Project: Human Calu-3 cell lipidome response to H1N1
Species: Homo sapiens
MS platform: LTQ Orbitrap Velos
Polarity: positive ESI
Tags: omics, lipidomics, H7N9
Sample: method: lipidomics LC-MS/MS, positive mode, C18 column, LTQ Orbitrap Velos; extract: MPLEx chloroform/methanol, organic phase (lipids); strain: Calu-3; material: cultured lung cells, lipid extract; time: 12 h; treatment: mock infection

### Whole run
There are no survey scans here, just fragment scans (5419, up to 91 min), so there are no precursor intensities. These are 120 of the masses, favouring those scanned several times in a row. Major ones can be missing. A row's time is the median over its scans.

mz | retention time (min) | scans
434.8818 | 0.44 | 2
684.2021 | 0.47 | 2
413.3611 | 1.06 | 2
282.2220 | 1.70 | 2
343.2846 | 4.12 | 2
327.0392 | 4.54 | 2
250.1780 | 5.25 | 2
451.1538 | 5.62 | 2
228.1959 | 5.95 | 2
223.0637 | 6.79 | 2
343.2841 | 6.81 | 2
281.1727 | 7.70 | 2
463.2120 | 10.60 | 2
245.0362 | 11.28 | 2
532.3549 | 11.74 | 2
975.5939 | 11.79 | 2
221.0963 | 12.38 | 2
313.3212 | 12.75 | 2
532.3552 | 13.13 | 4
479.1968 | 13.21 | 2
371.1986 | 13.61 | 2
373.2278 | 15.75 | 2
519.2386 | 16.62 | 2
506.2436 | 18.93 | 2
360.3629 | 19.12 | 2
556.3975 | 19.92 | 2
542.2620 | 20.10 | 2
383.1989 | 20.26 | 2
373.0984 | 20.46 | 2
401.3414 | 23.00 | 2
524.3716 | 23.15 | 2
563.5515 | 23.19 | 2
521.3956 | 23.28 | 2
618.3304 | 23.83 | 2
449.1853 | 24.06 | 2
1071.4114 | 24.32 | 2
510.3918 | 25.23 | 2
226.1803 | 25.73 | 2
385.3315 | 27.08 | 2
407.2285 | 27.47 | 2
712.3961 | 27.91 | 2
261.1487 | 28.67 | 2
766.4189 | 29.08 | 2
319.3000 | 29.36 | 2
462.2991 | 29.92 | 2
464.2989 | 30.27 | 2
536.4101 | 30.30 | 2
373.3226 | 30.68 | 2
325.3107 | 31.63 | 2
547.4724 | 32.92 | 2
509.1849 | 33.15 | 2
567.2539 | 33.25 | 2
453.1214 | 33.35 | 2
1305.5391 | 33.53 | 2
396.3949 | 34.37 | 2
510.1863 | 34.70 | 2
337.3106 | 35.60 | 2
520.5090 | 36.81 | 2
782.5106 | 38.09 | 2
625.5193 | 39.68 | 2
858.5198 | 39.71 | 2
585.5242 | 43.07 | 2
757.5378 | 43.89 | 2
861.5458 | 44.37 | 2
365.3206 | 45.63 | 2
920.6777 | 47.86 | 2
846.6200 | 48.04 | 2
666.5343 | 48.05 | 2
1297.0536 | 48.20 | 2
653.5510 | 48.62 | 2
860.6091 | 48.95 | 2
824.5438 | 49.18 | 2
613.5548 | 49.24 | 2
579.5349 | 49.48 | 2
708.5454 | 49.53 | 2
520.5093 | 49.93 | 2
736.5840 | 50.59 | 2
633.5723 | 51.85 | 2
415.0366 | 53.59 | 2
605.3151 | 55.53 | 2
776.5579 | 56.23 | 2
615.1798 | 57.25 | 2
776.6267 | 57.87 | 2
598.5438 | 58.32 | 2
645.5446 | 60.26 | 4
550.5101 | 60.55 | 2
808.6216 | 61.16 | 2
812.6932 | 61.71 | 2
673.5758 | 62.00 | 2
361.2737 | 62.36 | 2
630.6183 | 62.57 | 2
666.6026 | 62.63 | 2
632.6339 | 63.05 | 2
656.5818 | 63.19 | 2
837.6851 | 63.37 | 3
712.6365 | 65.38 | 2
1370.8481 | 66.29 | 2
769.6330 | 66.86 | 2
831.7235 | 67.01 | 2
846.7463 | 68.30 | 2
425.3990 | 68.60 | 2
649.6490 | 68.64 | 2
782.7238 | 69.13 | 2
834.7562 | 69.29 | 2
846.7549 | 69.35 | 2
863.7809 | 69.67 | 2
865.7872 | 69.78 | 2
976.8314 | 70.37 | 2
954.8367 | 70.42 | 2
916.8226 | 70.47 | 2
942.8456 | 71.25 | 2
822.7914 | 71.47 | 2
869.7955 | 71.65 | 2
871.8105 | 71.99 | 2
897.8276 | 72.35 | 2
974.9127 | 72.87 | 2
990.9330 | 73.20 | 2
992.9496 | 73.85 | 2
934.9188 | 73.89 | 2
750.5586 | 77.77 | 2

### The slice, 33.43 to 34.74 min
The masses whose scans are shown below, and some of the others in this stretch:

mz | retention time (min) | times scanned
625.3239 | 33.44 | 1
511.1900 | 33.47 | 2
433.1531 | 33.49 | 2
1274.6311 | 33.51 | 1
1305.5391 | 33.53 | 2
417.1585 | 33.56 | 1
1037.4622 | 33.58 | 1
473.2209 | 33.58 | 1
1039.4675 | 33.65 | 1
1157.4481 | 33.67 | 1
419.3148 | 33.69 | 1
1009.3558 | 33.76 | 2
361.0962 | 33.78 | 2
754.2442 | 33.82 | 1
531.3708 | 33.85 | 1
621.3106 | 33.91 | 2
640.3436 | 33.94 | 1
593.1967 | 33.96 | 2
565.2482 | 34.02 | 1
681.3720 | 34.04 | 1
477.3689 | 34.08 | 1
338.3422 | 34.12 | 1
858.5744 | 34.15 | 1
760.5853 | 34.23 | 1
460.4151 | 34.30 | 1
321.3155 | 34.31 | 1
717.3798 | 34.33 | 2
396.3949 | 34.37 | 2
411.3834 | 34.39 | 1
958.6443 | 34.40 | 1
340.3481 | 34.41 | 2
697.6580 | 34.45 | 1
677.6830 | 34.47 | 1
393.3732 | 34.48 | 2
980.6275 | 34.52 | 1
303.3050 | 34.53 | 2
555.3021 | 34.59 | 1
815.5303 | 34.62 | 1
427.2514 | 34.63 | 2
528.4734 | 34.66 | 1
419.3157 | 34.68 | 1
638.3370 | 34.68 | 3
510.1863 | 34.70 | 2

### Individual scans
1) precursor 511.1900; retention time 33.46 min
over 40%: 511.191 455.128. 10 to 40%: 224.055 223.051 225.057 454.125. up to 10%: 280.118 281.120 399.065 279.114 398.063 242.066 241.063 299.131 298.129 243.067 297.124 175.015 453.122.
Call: Losses from the precursor: C4H8 to 455.128. Candidate ion formulas, none certain: C27H31N2O6S+ 0.11. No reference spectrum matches.

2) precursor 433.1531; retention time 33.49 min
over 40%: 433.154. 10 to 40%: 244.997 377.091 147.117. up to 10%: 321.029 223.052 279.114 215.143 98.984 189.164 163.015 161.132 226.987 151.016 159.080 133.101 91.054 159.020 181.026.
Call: Losses from the precursor: C4H8 to 377.091. By mass alone: 161.132 C12H17+, 147.117 C11H15+. Candidate ion formulas, none certain: C19H31O7P2+ 0.22. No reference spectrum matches.

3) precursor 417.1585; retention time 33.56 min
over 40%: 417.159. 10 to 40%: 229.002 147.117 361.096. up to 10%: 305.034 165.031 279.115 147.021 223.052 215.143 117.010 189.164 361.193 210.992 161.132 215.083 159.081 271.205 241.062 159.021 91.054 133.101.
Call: [M+H]+ of C19H30O6P2; a weak lead is CC(C)(C)c1ccc(OP2OCC3(COP(O)OC3)CO2)c(C(C)(C)C)c1 or something close to it.
Assigned peaks:
91.054: C7H7+
147.021: C5H8O3P+
147.117: C11H15+
159.021: C6H8O3P+
159.081: C11H11O+
161.132: C12H17+
189.164: C14H21+
210.992: C5H9O5P2+
215.083: C10H16O3P+
215.143: C15H19O+
223.052: C11H12O3P+
229.002: C5H11O6P2+
279.115: C15H20O3P+
305.034: C11H15O6P2+
361.096: C15H23O6P2+ loss of C4H8
417.159: C19H31O6P2+ precursor
Possible structures for C19H30O6P2 [M+H]+ (probability):
CC(C)(C)c1ccc(OP2OCC3(COP(O)OC3)CO2)c(C(C)(C)C)c1, p=0.35
something else, p=0.65

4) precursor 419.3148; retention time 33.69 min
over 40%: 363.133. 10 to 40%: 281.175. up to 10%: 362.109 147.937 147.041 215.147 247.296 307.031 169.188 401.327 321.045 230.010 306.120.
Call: Ion formula C26H43O4+; adduct and structure open. This scan alone may not settle the call. Much of the strong signal is not assigned to this ion.

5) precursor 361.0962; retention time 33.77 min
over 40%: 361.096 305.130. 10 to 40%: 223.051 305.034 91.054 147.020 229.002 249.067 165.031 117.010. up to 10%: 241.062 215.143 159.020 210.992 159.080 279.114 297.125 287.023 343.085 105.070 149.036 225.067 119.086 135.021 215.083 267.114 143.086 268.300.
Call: Likely calcium adduct ion: CaC17H21O6+.

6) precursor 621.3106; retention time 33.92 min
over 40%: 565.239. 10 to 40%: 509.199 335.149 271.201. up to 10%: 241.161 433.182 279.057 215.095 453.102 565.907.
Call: Ion formula C33H51O7P2+; adduct and structure open. This scan alone may not settle the call. Much of the strong signal is not assigned to this ion.

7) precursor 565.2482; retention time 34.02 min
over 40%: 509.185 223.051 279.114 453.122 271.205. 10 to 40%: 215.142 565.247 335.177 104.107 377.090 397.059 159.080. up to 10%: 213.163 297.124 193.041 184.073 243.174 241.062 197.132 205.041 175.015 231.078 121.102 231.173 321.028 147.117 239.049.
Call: Tentative composition C29H43O7P2+.
Assigned peaks:
159.080: C11H11O+
213.163: C16H21+
215.142: C15H19O+
223.051: C11H12O3P+
241.062: C11H14O4P+
243.174: C17H23O+
271.205: C19H27O+
279.114: C15H20O3P+
297.124: C15H22O4P+
335.177: C19H28O3P+
377.090: C15H23O7P2+
397.059: C17H19O7P2+
453.122: C21H27O7P2+
509.185: C25H35O7P2+ loss of C4H8
565.247: C29H43O7P2+ precursor

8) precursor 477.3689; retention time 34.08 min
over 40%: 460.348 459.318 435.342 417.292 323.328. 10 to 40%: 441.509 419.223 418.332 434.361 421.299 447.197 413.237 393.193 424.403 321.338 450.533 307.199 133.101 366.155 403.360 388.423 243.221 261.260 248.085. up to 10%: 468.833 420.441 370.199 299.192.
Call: Tentative composition C28H49N2O4+.

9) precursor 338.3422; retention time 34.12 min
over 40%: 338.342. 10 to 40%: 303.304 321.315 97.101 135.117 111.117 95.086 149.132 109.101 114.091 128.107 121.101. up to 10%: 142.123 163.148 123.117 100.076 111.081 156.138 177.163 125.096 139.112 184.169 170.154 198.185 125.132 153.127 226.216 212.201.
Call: C22H44NO+; most likely C22H43NO as [M+H]+. No structure assigned. Likely class: Fatty Acyls.
Assigned peaks:
95.086: C7H11+
97.101: C7H13+
100.076: C5H10NO+
109.101: C8H13+
111.081: C7H11O+
111.117: C8H15+
114.091: C6H12NO+
121.101: C9H13+
123.117: C9H15+
125.096: C8H13O+
125.132: C9H17+
128.107: C7H14NO+
135.117: C10H15+
139.112: C9H15O+
142.123: C8H16NO+
149.132: C11H17+
153.127: C10H17O+
156.138: C9H18NO+
163.148: C12H19+
170.154: C10H20NO+
177.163: C13H21+
184.169: C11H22NO+
198.185: C12H24NO+
212.201: C13H26NO+
226.216: C14H28NO+
303.304: C22H39+ loss of H2O + NH3
321.315: C22H41O+ loss of NH3
338.342: C22H44NO+ precursor

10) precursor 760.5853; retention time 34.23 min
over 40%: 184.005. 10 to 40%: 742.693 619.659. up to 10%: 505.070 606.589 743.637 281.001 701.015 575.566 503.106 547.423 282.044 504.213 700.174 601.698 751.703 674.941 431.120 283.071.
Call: Tentative composition C42H83NO8P+. Much of the strong signal is not assigned to this ion.

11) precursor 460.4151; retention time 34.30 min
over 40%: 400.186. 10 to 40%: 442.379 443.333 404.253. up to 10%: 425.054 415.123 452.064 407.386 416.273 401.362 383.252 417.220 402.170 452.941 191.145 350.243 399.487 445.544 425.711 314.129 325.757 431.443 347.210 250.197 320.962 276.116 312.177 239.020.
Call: Tentative composition C30H54NO2+. Much of the strong signal is not assigned to this ion.

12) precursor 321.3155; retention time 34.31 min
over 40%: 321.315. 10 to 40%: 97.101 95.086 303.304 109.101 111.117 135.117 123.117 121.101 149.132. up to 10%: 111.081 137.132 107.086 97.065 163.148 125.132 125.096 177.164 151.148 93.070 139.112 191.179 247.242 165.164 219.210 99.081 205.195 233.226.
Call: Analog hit: Lactobacillic acid | CCCCCCC1CC1CCCCCCCCCC(=O)O | [M+H-H2O]+ | delta +42.0470 | +C3H6. Ion formula C22H41O+.
Assigned peaks:
93.070: C7H9+
95.086: C7H11+
97.065: C6H9O+
97.101: C7H13+
99.081: C6H11O+
107.086: C8H11+
109.101: C8H13+
111.081: C7H11O+
111.117: C8H15+
121.101: C9H13+
123.117: C9H15+
125.096: C8H13O+
125.132: C9H17+
135.117: C10H15+
137.132: C10H17+
139.112: C9H15O+
149.132: C11H17+
151.148: C11H19+
163.148: C12H19+
165.164: C12H21+
177.164: C13H21+
191.179: C14H23+
205.195: C15H25+
219.210: C16H27+
233.226: C17H29+ loss of C5H12O
247.242: C18H31+ loss of C4H10O
303.304: C22H39+ loss of H2O
321.315: C22H41O+ precursor

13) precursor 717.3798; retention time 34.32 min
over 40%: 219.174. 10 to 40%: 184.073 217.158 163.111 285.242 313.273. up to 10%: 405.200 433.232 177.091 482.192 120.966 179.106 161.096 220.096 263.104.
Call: Candidate ion formulas, none certain: C34H57N2O14+ 0.09. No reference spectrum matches.

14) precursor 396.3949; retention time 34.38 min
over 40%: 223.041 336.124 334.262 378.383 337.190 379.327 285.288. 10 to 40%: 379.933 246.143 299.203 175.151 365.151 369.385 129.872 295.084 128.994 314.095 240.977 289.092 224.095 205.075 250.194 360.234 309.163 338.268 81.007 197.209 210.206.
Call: Losses from the precursor: H2O to 378.383, HCN to 369.385. No confident formula. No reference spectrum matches.

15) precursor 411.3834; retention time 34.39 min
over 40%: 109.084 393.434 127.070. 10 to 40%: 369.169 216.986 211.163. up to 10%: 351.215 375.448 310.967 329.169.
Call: Tentative composition C26H51O3+. This scan alone may not settle the call. Much of the strong signal is not assigned to this ion.

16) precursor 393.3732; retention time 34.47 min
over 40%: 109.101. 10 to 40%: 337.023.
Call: Ion formula C26H49O2+; adduct and structure open.
Assigned peaks:
109.101: C8H13+

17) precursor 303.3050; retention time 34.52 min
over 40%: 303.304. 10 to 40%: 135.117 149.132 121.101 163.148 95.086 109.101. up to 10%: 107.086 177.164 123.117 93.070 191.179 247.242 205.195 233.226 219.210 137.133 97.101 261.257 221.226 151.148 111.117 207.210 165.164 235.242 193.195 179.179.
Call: Ion formula C22H39+; adduct and structure open.
Assigned peaks:
93.070: C7H9+
95.086: C7H11+
97.101: C7H13+
107.086: C8H11+
109.101: C8H13+
111.117: C8H15+
121.101: C9H13+
123.117: C9H15+
135.117: C10H15+
137.133: C10H17+
149.132: C11H17+
151.148: C11H19+
163.148: C12H19+
177.164: C13H21+
191.179: C14H23+
205.195: C15H25+ loss of C7H14
207.210: C15H27+ loss of C7H12
219.210: C16H27+ loss of C6H12
221.226: C16H29+ loss of C6H10
233.226: C17H29+ loss of C5H10
247.242: C18H31+ loss of C4H8
261.257: C19H33+ loss of C3H6
303.304: C22H39+ precursor
Possible structures for C22H38 [M+H]+ (probability):
CCC=CCC=CCC=CCC=CCCCCCCCCC (in silico), p=0.11
something else, p=0.89

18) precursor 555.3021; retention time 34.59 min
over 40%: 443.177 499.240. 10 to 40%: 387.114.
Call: C36H44O3P+; most likely C36H43O3P as [M+H]+. No structure assigned. Likely class: Benzene and substituted derivatives.
Assigned peaks:
387.114: C24H20O3P+
443.177: C28H28O3P+
499.240: C32H36O3P+ loss of C4H8

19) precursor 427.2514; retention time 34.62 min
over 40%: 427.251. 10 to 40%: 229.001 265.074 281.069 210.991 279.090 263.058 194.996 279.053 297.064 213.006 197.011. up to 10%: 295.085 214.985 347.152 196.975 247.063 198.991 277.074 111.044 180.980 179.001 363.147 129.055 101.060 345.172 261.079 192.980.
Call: By mass alone: 129.055 C6H9O3+, 111.044 C6H7O2+, 101.060 C5H9O2+. No confident formula. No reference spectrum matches.

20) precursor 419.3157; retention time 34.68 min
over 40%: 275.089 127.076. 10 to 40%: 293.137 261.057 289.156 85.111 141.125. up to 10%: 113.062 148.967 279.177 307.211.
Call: Tentative composition C26H43O4+. This spectrum alone may not be enough to confirm it. Much of the strong signal is not assigned to this ion.

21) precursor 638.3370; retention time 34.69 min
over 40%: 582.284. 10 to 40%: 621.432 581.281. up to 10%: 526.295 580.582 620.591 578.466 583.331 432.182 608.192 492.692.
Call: Tentative composition C33H54NO7P2+. This ion alone may not settle the call.
Assigned peaks:
581.281: C30H47O7P2+ loss of C3H7N
582.284: C30H48O7P2+•

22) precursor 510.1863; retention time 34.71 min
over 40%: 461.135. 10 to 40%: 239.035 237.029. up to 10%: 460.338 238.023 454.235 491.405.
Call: Candidate ion formulas, none certain: C22H34NNaO9P+ 0.17. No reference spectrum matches.

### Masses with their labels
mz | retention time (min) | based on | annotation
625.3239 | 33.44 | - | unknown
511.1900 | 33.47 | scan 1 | unknown
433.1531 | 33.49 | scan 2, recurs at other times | unknown (perhaps background, or a peak's tail)
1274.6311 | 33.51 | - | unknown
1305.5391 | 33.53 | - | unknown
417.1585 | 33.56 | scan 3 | tentatively CC(C)(C)c1ccc(OP2OCC3(COP(O)OC3)CO2)c(C(C)(C)C)c1 or an isomer, C19H30O6P2 [M+H]+, usually a lab contaminant
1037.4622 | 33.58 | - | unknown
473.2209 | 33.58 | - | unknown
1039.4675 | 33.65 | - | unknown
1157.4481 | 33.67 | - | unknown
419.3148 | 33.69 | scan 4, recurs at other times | probably C26H43O4+ (the spectrum may be mixed) (perhaps background, or a peak's tail)
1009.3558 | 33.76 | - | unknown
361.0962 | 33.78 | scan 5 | probably a calcium adduct ion
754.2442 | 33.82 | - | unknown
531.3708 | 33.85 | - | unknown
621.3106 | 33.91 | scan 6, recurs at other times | probably C33H51O7P2+ (the spectrum may be mixed) (perhaps background, or a peak's tail)
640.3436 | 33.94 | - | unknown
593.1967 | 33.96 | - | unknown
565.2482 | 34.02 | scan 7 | tentatively C29H43O7P2+
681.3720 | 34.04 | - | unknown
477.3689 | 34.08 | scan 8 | tentatively C28H49N2O4+
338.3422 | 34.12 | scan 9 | probably C22H43NO [M+H]+
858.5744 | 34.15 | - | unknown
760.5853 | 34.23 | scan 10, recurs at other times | tentatively C42H83NO8P+ (the spectrum may be mixed) (perhaps background, or a peak's tail)
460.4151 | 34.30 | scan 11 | tentatively C30H54NO2+ (the spectrum may be mixed)
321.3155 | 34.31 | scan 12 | C22H41O+
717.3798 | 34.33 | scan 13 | unknown
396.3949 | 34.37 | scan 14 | unknown
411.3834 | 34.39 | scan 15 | tentatively C26H51O3+ (the spectrum may be mixed)
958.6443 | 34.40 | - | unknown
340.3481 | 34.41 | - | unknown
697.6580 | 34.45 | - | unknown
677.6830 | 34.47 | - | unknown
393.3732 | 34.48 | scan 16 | C26H49O2+
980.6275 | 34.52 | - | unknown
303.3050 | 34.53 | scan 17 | C22H39+
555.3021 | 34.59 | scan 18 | probably C36H43O3P [M+H]+
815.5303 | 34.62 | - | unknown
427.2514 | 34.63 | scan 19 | unknown
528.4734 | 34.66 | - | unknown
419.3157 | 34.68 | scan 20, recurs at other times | tentatively C26H43O4+ (the spectrum may be mixed) (perhaps background, or a peak's tail)
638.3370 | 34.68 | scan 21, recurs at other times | tentatively C33H54NO7P2+ (perhaps background, or a peak's tail)
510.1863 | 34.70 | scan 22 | unknown